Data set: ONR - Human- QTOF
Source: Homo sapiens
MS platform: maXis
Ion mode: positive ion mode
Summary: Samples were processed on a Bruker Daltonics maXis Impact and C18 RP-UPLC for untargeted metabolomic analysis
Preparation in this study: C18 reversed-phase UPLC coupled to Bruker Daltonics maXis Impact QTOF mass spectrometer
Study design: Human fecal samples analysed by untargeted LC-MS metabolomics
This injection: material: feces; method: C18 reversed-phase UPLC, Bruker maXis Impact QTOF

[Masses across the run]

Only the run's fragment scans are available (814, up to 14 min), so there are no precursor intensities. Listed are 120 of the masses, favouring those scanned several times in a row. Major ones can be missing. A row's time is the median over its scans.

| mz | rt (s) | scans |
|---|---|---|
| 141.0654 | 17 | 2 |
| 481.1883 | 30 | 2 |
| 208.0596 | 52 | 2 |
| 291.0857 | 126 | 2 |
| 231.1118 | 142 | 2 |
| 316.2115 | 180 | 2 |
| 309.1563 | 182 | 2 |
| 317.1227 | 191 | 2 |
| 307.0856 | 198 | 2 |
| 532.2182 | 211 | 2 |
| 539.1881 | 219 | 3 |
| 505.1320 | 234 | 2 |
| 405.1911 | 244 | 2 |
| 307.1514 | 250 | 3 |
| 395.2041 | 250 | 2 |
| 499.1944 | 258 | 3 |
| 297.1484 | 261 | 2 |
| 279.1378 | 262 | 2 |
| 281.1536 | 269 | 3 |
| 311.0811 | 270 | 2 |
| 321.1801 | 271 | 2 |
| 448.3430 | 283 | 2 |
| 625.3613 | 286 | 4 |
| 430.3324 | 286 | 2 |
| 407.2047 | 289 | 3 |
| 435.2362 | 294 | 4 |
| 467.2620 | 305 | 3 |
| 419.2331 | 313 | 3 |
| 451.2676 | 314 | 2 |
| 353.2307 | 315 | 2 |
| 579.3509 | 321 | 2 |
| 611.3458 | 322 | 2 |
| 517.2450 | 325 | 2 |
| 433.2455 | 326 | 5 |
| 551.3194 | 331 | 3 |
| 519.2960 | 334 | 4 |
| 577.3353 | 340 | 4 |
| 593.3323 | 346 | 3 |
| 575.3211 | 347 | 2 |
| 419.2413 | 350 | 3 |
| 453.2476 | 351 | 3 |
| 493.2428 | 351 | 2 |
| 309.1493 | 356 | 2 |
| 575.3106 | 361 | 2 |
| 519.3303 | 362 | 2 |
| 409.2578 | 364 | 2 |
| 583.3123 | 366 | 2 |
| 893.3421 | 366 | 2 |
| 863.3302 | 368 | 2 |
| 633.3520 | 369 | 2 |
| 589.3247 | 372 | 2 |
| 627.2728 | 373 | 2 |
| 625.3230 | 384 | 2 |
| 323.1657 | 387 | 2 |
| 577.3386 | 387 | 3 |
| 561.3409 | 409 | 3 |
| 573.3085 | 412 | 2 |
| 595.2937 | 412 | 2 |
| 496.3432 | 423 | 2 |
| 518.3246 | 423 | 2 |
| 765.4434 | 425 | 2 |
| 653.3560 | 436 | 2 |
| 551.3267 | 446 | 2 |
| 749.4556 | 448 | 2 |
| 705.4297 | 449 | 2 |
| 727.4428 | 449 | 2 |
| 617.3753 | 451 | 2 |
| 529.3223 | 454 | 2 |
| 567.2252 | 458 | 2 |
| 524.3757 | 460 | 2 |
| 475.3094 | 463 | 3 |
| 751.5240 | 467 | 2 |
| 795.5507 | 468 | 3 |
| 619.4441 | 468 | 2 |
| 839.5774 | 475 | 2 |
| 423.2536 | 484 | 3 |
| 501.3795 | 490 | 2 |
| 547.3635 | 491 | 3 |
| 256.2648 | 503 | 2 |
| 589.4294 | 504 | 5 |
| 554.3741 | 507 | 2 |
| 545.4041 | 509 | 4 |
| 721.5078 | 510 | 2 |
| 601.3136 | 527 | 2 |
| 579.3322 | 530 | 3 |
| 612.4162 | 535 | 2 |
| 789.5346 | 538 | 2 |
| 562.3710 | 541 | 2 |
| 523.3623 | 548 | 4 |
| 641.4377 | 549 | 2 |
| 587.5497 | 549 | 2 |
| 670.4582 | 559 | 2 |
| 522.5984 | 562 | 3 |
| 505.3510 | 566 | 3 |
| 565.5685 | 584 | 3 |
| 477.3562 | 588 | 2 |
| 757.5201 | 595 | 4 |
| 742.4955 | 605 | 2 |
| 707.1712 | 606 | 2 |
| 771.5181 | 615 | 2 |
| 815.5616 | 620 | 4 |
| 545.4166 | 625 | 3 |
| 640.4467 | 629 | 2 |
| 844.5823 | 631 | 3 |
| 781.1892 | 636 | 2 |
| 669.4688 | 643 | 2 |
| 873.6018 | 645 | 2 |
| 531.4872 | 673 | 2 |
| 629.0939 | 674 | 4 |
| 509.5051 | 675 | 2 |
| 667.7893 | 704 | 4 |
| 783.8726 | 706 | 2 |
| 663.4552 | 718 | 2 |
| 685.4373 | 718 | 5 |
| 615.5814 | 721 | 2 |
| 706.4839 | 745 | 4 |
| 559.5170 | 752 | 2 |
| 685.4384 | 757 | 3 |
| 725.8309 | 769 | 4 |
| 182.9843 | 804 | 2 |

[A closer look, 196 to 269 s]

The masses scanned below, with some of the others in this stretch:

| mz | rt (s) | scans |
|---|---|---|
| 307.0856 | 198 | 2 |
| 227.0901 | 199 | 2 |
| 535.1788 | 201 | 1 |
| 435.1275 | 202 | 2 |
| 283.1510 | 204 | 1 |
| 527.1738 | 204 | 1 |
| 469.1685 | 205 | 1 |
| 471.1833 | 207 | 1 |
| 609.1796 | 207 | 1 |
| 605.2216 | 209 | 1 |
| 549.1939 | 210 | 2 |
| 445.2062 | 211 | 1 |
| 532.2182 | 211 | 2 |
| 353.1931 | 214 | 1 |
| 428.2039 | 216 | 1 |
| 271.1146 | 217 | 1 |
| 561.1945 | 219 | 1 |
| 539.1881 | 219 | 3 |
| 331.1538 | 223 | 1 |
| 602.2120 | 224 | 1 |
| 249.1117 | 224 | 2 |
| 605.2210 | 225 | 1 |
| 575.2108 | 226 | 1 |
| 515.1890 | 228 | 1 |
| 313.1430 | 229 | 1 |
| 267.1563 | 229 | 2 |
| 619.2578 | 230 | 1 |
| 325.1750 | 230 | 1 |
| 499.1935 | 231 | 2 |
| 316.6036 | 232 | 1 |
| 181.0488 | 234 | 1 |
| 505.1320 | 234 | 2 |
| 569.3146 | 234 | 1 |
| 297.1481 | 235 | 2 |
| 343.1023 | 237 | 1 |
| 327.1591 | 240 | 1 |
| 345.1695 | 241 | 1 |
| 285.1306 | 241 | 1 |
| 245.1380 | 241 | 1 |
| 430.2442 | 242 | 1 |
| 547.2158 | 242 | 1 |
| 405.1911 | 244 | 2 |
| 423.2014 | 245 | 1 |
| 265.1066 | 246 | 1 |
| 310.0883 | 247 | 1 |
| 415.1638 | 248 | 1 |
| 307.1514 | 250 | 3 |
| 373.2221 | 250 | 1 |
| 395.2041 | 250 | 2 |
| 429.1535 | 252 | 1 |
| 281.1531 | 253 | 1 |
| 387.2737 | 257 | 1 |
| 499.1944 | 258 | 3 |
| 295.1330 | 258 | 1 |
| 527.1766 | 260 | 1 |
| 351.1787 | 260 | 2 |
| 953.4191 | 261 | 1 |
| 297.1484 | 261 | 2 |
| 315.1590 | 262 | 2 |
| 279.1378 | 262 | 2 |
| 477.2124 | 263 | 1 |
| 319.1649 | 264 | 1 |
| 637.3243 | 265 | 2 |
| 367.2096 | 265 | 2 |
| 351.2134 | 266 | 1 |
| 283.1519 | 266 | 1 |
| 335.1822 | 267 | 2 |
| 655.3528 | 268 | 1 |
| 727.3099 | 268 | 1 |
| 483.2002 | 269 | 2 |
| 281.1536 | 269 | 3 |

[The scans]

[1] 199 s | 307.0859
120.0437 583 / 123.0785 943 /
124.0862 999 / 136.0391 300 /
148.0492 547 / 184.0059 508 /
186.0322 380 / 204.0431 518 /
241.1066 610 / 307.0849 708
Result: [M+H]+ of C13H14N4O3S, probably Cc1cc(C)nc(NS(=O)(=O)c2ccc(NC=O)cc2)n1.
Fragment ions: 307.0849: precursor; 241.1066: C13H13N4O+; 204.0431: C6H10N3O3S+; 186.0322: C6H8N3O2S+ (piece *S(=O)(=O)Nc1nc(C)cc(C)n1); 184.0059: C7H6NO3S+ (piece *S(=O)(=O)c1ccc(NC=O)cc1); 148.0492: C7H6N3O+; 136.0391: C7H6NO2+; 124.0862: C6H10N3+ (piece *Nc1nc(C)cc(C)n1); 120.0437: C7H6NO+ (piece *c1ccc(NC=O)cc1)
Ranked candidates for C13H14N4O3S [M+H]+: Cc1cc(C)nc(NS(=O)(=O)c2ccc(NC=O)cc2)n1, p=72%; other, p=28%

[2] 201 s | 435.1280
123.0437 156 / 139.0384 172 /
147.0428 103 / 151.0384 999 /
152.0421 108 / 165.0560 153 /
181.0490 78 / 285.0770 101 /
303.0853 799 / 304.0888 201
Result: Ion C21H23O10+, likely [M+H]+ of C21H22O10; structure open.
Fragment ions: 303.0853: C16H15O6+; 285.0770: C16H13O5+; 181.0490: C9H9O4+; 165.0560: C9H9O3+; 151.0384: C8H7O3+; 147.0428: C9H7O2+; 139.0384: C7H7O3+; 123.0437: C7H7O2+
Ranked candidates for C21H22O10 [M+H]+: OCC1OC2(Cc3c(cc(O)c4c3OC(c3ccc(O)c(O)c3)C(O)C4)O2)C(O)C1O, p=10%; Oc1ccc(C2Oc3c(c(O)cc4c3CC3(OCC(O)C(O)C3O)O4)CC2O)cc1O, p=8%; other, p=82%

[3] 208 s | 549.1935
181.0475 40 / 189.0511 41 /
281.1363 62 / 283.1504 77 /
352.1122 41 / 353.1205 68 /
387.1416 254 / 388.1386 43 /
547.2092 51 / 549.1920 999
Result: Tentative composition C25H34NaO12+. This scan alone may not settle the call.
Fragment ions: 549.1920: precursor; 387.1416: C19H24NaO7+; 189.0511: C9H10NaO3+

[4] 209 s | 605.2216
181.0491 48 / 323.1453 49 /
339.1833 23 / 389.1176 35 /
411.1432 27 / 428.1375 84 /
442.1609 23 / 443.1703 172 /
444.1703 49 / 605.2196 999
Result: Ion C28H38NaO13+, likely [M+Na]+ of C28H38O13; structure open. This scan alone may not settle the call.
Fragment ions: 605.2196: precursor; 389.1176: C18H22NaO8+; 339.1833: C18H27O6+
Ranked candidates for C28H38O13 [M+Na]+: Lyoniresinol 9'-glucoside, COc1cc(C2c3c(cc(OC)c(O)c3OC)CC(CO)C2COC2OC(CO)C(O)C(O)C2O)cc(OC)c1O, p=17%; 5,5'-Dimethoxylariciresinol 4-O-glucoside, COc1cc(CC2COC(c3cc(OC)c(OC4OC(CO)C(O)C(O)C4O)c(OC)c3)C2CO)cc(OC)c1O, p=10%; Tortoside B (Manglieside E), COc1cc(C2OCC(Cc3cc(OC)c(OC4OC(CO)C(O)C(O)C4O)c(OC)c3)C2CO)cc(OC)c1O, p=8%; COc1cc(C2CC(CO)C(Cc3cc(OC)c(OC4OC(CO)C(O)C(O)C4O)c(OC)c3)O2)cc(OC)c1O, p=5%; other, p=60%

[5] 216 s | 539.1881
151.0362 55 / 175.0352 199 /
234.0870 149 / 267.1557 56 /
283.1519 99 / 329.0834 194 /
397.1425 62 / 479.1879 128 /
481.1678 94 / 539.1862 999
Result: Tentative composition C27H32NaO10+. This scan alone may not settle the call.
Fragment ions: 267.1557: C13H24NaO4+; 175.0352: C8H8NaO3+; 151.0362: C6H8NaO3+

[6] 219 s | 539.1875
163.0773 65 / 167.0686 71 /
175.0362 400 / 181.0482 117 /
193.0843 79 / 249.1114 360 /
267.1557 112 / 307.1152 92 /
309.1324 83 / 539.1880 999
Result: Tentative composition C27H32NaO10+. This scan alone may not settle the call.
Fragment ions: 539.1880: precursor; 267.1557: C13H24NaO4+; 175.0362: C8H8NaO3+; 163.0773: C10H11O2+

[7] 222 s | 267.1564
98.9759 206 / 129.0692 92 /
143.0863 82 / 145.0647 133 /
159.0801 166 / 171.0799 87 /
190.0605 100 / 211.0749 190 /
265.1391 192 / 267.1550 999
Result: Tentative composition C13H24NaO4+. This scan alone may not settle the call.

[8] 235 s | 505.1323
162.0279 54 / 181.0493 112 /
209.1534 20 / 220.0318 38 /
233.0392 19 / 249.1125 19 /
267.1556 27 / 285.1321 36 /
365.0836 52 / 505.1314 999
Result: Tentative composition C22H26NaO12+.
Ranked candidates for C22H26O12 [M+Na]+: 4-Hydroxy-2-methoxyphenol 1-O-(6-O-syringoyl)glucoside, COc1cc(O)ccc1OC1OC(COC(=O)c2cc(OC)c(O)c(OC)c2)C(O)C(O)C1O, p=32%; COc1cc(OC2OC(COC(=O)c3cc(OC)c(O)c(OC)c3)C(O)C(O)C2O)ccc1O, p=13%; other, p=55%

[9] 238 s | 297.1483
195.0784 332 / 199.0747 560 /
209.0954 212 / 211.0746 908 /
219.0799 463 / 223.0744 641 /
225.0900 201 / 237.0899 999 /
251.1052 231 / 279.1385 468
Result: Ion C19H21O3+, likely [M+H]+ of C19H20O3; structure open.
Fragment ions: 279.1385: C19H19O2+; 251.1052: C17H15O2+; 237.0899: C16H13O2+; 225.0900: C15H13O2+; 223.0744: C15H11O2+; 219.0799: C16H11O+; 211.0746: C14H11O2+; 209.0954: C15H13O+; 199.0747: C13H11O2+; 195.0784: C14H11O+

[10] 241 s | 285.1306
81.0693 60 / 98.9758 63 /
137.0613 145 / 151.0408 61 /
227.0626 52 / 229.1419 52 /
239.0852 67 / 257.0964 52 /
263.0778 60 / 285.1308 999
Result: Likely the lipid MG 9:1;O2 (C12H22O6, [M+Na]+). Another ion of the same compound would help confirm this.
Fragment ions: 285.1308: precursor; 151.0408: C8H7O3+; 137.0613: C8H9O2+

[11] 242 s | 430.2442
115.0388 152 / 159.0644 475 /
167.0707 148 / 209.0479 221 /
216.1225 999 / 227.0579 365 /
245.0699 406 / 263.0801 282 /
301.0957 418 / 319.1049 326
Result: Tentatively COC(=O)CCC(=O)OCCN1C(C)(C)CC(OC(=O)CCC(=O)OC)CC1(C)C or a related isomer (C21H35NO8, [M+H]+).
Fragment ions: 216.1225: C10H18NO4+; 167.0707: C9H11O3+; 159.0644: C7H11O4+; 115.0388: C5H7O3+
Ranked candidates for C21H35NO8 [M+H]+: COC(=O)CCC(=O)OCCN1C(C)(C)CC(OC(=O)CCC(=O)OC)CC1(C)C, p=34%; CC1(C)CC(OC(=O)CCCC(=O)O)CC(C)(C)N1CCOC(=O)CCCC(=O)O (in silico), p=7%; other, p=59%

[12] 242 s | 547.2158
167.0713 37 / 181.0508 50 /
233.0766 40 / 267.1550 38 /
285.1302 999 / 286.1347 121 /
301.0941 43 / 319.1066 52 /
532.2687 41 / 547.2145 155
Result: Tentative composition C26H36NaO11+. This scan alone may not settle the call.
Fragment ions: 547.2145: precursor; 301.0941: C13H17O8+; 233.0766: C11H14NaO4+; 181.0508: C9H9O4+

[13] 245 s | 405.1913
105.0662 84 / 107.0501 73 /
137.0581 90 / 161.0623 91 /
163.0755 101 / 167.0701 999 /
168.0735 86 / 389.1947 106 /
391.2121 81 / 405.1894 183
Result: Ion C22H29O7+, likely [M+H]+ of C22H28O7; structure open.
Fragment ions: 405.1894: precursor; 167.0701: C9H11O3+; 163.0755: C10H11O2+; 137.0581: C8H9O2+; 107.0501: C7H7O+

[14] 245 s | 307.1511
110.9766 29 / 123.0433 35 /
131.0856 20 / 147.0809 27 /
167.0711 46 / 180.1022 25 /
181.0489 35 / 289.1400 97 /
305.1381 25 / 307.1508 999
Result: Tentative composition C15H24NaO5+.
Fragment ions: 307.1508: precursor; 289.1400: C15H22NaO4+; 167.0711: C9H11O3+; 147.0809: C10H11O+; 131.0856: C10H11+

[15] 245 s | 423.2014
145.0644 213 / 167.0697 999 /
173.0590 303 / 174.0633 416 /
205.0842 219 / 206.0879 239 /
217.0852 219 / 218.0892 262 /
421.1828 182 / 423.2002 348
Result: Tentative composition C22H31O8+. Another ion of the same compound would help confirm this.
Fragment ions: 423.2002: precursor; 217.0852: C13H13O3+; 205.0842: C12H13O3+; 173.0590: C11H9O2+; 167.0697: C9H11O3+; 145.0644: C10H9O+

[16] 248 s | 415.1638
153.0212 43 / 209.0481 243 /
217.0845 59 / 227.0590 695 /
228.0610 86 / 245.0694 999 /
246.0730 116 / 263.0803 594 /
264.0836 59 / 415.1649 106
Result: Likely metal adduct ion. This scan alone may not settle the call.

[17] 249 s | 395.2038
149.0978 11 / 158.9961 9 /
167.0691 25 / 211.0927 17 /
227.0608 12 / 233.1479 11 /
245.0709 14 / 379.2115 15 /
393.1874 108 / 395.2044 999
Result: Ion formula C19H32NaO7+; adduct and structure open. Another ion of the same compound would help confirm this.

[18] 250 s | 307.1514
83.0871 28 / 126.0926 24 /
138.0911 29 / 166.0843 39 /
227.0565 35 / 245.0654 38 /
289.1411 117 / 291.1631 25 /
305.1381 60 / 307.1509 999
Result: Tentative composition C15H24NaO5+. This scan alone may not settle the call.

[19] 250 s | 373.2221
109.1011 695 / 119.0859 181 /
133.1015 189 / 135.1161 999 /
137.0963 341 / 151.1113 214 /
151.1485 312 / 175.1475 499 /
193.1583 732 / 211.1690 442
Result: Ion C19H33O7+, likely [M+H]+ of C19H32O7; structure open. Class: Fatty Acyls.
Fragment ions: 211.1690: C13H23O2+; 193.1583: C13H21O+; 175.1475: C13H19+; 151.1485: C11H19+; 151.1113: C10H15O+; 137.0963: C9H13O+; 135.1161: C10H15+; 133.1015: C10H13+; 119.0859: C9H11+; 109.1011: C8H13+
Ranked candidates for C19H32O7 [M+H]+: CC1=CC(=O)CC(C)(C)C1CCC(C)OC1OC(CO)C(O)C(O)C1O, p=12%; other, p=88%

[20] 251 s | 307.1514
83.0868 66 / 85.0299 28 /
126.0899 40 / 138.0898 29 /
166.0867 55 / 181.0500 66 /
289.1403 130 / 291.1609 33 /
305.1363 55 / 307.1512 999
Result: Tentative composition C15H24NaO5+. This scan alone may not settle the call.
Fragment ions: 307.1512: precursor; 289.1403: C15H22NaO4+; 181.0500: C9H9O4+; 85.0299: C4H5O2+; 83.0868: C6H11+

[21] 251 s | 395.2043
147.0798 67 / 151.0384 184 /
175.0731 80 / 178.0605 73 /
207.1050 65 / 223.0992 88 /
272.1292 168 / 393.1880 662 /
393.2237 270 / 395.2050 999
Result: Comes out with scan 19, and the two masses fit one molecule, C19H32O7, as [M+H]+ there and [M+Na]+ here. The ion is then C19H32NaO7+.

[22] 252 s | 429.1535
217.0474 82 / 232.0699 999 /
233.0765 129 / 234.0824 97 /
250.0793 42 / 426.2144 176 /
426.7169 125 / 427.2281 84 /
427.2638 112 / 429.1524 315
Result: [M+Na]+ of C21H26O8; best candidate, uncertain: COc1cc(C(O)C(CO)Oc2c(OC)cc(C=CCO)cc2OC)ccc1O.
Fragment ions: 429.1524: precursor; 233.0765: C11H14NaO4+
Ranked candidates for C21H26O8 [M+Na]+: COc1cc(C(O)C(CO)Oc2c(OC)cc(C=CCO)cc2OC)ccc1O, p=54%; COc1ccc(C(O)C(CO)Oc2c(OC)cc(C=CCO)cc2OC)cc1O, p=4%; other, p=42%

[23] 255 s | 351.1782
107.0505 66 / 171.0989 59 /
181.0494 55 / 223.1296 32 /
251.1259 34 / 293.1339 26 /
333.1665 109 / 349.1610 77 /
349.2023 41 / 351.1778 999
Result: Ion C17H28NaO6+, likely [M+Na]+ of C17H28O6; structure open. This scan alone may not settle the call.
Fragment ions: 351.1778: precursor; 333.1665: C17H26NaO5+; 293.1339: C14H22NaO5+; 223.1296: C11H20NaO3+; 181.0494: C9H9O4+; 171.0989: C7H16NaO3+; 107.0505: C7H7O+

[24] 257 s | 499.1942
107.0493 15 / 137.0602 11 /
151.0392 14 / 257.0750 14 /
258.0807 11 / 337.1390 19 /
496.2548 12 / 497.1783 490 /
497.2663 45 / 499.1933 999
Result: Tentative composition C25H32NaO9+. Another ion of the same compound would help confirm this.

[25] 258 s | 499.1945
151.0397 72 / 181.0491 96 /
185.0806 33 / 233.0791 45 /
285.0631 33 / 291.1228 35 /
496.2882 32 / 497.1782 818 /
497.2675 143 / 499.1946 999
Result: Ion formula C25H32NaO9+; adduct and structure open. Another ion of the same compound would help confirm this.

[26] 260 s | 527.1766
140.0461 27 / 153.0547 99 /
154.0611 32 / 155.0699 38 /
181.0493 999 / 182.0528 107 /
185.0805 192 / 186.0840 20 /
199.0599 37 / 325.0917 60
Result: Tentatively COc1cc(C(=O)OCC2OC(Oc3cc(OC)c(OC)c(OC)c3)C(O)C(O)C2O)cc(OC)c1O or a related isomer (C24H30O13, [M+H]+).
Fragment ions: 325.0917: C15H17O8+; 185.0805: C9H13O4+; 181.0493: C9H9O4+; 153.0547: C8H9O3+
Ranked candidates for C24H30O13 [M+H]+: COc1cc(C(=O)OCC2OC(Oc3cc(OC)c(OC)c(OC)c3)C(O)C(O)C2O)cc(OC)c1O, p=12%; COc1cc(OC)c(OC2OC(COC(=O)c3cc(OC)c(O)c(OC)c3)C(O)C(O)C2O)c(OC)c1 (in silico), p=4%; other, p=84%

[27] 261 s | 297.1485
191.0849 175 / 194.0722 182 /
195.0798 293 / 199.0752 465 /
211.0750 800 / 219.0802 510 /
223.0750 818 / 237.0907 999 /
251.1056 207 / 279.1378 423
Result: Ion C19H21O3+, likely [M+H]+ of C19H20O3; structure open.
Fragment ions: 279.1378: C19H19O2+; 251.1056: C17H15O2+; 237.0907: C16H13O2+; 223.0750: C15H11O2+; 219.0802: C16H11O+; 211.0750: C14H11O2+; 199.0752: C13H11O2+; 195.0798: C14H11O+; 191.0849: C15H11+

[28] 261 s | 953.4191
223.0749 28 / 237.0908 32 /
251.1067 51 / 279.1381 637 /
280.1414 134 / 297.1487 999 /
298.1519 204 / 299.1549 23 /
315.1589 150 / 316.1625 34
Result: Tentative composition C50H65O18+. This scan alone may not settle the call.
Fragment ions: 315.1589: C19H23O4+; 297.1487: C19H21O3+; 279.1381: C19H19O2+; 251.1067: C17H15O2+
Ranked candidates for C25H32O9 [2M+H]+: OCC1OC(OC2CCc3ccc(O)c(c3)-c3cc(ccc3O)CCC(O)C2)C(O)C(O)C1O, p=19%; other, p=81%

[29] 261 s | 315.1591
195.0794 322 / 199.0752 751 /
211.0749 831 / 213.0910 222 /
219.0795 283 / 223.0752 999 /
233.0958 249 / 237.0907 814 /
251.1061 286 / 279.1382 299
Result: Ion C19H23O4+, likely [M+H]+ of C19H22O4; structure open.
Fragment ions: 279.1382: C19H19O2+; 251.1061: C17H15O2+; 237.0907: C16H13O2+; 233.0958: C17H13O+; 219.0795: C16H11O+; 213.0910: C14H13O2+; 211.0749: C14H11O2+; 199.0752: C13H11O2+; 195.0794: C14H11O+
Ranked candidates for C19H22O4 [M+H]+: Oc1ccc2cc1-c1cc(ccc1O)CCC(O)CC(O)CC2, p=35%; other, p=65%

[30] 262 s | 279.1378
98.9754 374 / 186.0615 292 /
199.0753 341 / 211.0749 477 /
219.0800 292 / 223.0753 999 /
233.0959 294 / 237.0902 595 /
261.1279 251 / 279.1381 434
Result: Comes out with scan 27, and the two masses fit one molecule, C19H20O3, as [M+H]+ there and [M+H-H2O]+ here. So this ion is probably C19H19O2+.
Fragment ions: 279.1381: precursor; 261.1279: C19H17O+; 237.0902: C16H13O2+; 233.0959: C17H13O+; 223.0753: C15H11O2+; 219.0800: C16H11O+; 211.0749: C14H11O2+; 199.0753: C13H11O2+

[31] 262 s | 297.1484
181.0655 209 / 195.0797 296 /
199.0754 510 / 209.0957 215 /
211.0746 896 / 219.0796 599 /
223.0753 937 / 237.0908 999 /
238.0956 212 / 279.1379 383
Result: Appears at about the same time as scan 29, and the two masses fit one molecule, C19H22O4, as [M+H]+ there and [M+H-H2O]+ here. So this ion is probably C19H21O3+.
Fragment ions: 279.1379: C19H19O2+; 237.0908: C16H13O2+; 223.0753: C15H11O2+; 219.0796: C16H11O+; 211.0746: C14H11O2+; 209.0957: C15H13O+; 199.0754: C13H11O2+; 195.0797: C14H11O+; 181.0655: C13H9O+

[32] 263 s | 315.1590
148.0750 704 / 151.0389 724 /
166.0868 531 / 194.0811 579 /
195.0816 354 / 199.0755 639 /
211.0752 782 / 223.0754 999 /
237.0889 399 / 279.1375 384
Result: Ion C19H23O4+, likely [M+H]+ of C19H22O4; structure open.
Fragment ions: 279.1375: C19H19O2+; 237.0889: C16H13O2+; 211.0752: C14H11O2+; 199.0755: C13H11O2+; 195.0816: C14H11O+; 151.0389: C8H7O3+

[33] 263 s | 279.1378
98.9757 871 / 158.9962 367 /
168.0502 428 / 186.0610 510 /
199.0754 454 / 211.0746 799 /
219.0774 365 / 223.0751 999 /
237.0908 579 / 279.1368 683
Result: Comes out with scan 27, and together they fit one molecule, C19H20O3, as [M+H]+ there and [M+H-H2O]+ here. The ion is then C19H19O2+.
Fragment ions: 279.1368: precursor; 237.0908: C16H13O2+; 223.0751: C15H11O2+; 211.0746: C14H11O2+; 199.0754: C13H11O2+

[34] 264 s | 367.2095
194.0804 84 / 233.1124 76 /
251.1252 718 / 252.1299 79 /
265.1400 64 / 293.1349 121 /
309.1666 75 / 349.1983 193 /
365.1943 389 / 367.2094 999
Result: Tentative composition C18H32NaO6+.
Fragment ions: 367.2094: precursor; 349.1983: C18H30NaO5+; 293.1349: C14H22NaO5+; 265.1400: C13H22NaO4+; 251.1252: C12H20NaO4+; 233.1124: C12H18NaO3+

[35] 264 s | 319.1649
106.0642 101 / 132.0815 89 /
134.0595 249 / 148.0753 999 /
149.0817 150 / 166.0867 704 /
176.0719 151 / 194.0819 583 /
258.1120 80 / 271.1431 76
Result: Ion C17H23N2O4+, likely [M+H]+ of C17H22N2O4; structure open.
Fragment ions: 271.1431: C16H19N2O2+; 258.1120: C15H16NO3+; 194.0819: C10H12NO3+; 176.0719: C10H10NO2+; 166.0867: C9H12NO2+; 149.0817: C6H13O4+; 148.0753: C9H10NO+; 134.0595: C8H8NO+; 132.0815: C9H10N+; 106.0642: C7H8N+

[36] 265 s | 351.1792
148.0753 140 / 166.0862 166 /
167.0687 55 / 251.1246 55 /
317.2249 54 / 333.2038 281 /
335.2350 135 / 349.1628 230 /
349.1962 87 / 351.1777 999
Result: Tentative composition C17H28NaO6+. This scan alone may not settle the call.

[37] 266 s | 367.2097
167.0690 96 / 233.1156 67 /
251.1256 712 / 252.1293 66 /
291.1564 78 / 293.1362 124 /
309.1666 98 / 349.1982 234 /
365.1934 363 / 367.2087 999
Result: Tentative composition C20H31O6+.
Fragment ions: 367.2087: precursor; 349.1982: C20H29O5+; 309.1666: C17H25O5+; 293.1362: C16H21O5+; 291.1564: C17H23O4+; 251.1256: C14H19O4+; 233.1156: C14H17O3+; 167.0690: C9H11O3+

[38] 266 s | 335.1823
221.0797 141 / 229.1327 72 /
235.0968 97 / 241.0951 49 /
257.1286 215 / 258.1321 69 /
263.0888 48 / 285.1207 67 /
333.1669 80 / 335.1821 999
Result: Tentative composition C17H28NaO5+. This scan alone may not settle the call.

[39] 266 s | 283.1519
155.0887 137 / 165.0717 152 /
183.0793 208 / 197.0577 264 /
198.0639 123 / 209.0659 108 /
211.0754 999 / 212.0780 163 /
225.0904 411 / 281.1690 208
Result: Tentative composition C19H21O2+. The selected precursor is its M+2 isotope peak.

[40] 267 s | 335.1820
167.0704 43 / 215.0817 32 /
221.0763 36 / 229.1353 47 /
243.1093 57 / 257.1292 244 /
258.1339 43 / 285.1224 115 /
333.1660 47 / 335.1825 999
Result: Tentative composition C17H28NaO5+. This scan alone may not settle the call.

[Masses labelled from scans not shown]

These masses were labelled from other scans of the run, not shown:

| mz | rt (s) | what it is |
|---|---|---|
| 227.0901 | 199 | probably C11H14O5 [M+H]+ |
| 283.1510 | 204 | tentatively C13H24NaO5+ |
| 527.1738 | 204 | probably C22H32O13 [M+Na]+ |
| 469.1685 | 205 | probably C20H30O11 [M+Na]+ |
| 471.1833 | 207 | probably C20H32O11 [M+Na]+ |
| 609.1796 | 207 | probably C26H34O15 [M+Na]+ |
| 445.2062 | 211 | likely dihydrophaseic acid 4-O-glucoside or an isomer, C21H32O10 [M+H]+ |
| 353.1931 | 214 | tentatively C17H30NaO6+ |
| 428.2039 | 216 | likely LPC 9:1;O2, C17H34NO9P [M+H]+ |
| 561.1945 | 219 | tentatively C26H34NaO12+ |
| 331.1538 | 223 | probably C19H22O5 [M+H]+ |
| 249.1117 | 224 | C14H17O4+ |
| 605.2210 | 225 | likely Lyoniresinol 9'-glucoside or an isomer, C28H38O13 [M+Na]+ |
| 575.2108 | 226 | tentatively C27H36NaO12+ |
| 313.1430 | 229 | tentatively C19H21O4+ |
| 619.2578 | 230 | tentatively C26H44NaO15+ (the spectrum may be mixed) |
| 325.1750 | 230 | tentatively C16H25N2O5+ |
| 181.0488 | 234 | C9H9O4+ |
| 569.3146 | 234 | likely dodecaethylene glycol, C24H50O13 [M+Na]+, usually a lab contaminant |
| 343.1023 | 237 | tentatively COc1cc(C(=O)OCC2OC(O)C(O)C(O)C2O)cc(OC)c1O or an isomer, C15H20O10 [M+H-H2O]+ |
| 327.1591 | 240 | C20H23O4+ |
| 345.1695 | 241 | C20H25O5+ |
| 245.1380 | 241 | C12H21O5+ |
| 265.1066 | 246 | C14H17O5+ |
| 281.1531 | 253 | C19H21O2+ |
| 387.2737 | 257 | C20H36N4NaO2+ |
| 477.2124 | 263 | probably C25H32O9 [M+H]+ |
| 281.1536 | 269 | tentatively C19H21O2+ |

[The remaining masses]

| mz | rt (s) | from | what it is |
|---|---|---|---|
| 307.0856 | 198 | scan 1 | likely Cc1cc(C)nc(NS(=O)(=O)c2ccc(NC=O)cc2)n1, C13H14N4O3S [M+H]+ |
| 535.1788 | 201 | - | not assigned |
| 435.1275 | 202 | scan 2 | probably C21H22O10 [M+H]+ |
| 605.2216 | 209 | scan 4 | probably C28H38O13 [M+Na]+ |
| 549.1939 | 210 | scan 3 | tentatively C25H34NaO12+ |
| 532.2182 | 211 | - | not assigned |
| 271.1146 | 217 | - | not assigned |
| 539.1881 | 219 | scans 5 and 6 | tentatively C27H32NaO10+ |
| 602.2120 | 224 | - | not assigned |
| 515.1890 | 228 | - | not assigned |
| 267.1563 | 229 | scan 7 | tentatively C13H24NaO4+ |
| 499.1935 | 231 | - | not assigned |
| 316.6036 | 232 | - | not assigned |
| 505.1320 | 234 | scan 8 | tentatively C22H26NaO12+ |
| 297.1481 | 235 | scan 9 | probably C19H20O3 [M+H]+ |
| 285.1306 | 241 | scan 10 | likely MG 9:1;O2, C12H22O6 [M+Na]+ |
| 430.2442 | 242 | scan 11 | tentatively COC(=O)CCC(=O)OCCN1C(C)(C)CC(OC(=O)CCC(=O)OC)CC1(C)C or an isomer, C21H35NO8 [M+H]+, usually a lab contaminant |
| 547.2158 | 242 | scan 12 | tentatively C26H36NaO11+ |
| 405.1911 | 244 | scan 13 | probably C22H28O7 [M+H]+ |
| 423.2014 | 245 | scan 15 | tentatively C22H31O8+ |
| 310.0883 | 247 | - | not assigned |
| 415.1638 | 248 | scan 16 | probably a metal adduct ion |
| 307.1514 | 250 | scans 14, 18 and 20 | tentatively C15H24NaO5+ |
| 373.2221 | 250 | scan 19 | probably C19H32O7 [M+H]+ |
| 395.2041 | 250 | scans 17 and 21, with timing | probably [M+Na]+ of the molecule that gives 373.2221 (C19H32O7) |
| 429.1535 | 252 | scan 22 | tentatively COc1cc(C(O)C(CO)Oc2c(OC)cc(C=CCO)cc2OC)ccc1O, C21H26O8 [M+Na]+ |
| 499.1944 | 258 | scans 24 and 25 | tentatively C25H32NaO9+ |
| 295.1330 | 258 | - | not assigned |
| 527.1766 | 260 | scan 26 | tentatively COc1cc(C(=O)OCC2OC(Oc3cc(OC)c(OC)c(OC)c3)C(O)C(O)C2O)cc(OC)c1O or an isomer, C24H30O13 [M+H]+ |
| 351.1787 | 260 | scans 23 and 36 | probably C17H28O6 [M+Na]+ |
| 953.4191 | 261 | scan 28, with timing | probably [2M+H]+ of the molecule that gives 477.2124 (C25H32O9) |
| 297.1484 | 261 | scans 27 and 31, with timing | probably [M+H-H2O]+ of the molecule that gives 315.1590 (C19H22O4) |
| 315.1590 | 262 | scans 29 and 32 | probably C19H22O4 [M+H]+ |
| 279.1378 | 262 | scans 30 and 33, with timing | probably [M+H-2H2O]+ of the molecule that gives 315.1590 (C19H22O4) |
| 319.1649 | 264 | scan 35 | probably C17H22N2O4 [M+H]+ |
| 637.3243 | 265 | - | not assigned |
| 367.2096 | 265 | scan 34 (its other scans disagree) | tentatively C18H32NaO6+ |
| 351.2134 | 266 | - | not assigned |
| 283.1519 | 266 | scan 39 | perhaps an isotope peak of C19H21O2+ |
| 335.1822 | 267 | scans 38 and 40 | tentatively C17H28NaO5+ |
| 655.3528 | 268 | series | probably a PEG-type polymer or detergent, in a series with steps of C2H4O |
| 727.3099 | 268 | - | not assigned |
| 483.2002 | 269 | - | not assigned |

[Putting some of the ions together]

- At 250 s, 2 masses probably come from one molecule, C19H32O7: 373.2221 [M+H]+ and 395.2041 [M+Na]+.
- At 262 s, 3 masses probably come from one molecule, C19H22O4: 315.1590 [M+H]+, 297.1484 [M+H-H2O]+ and 279.1378 [M+H-2H2O]+.
- At 263 s, 2 masses probably come from one molecule, C25H32O9: 477.2124 [M+H]+ and 953.4191 [2M+H]+.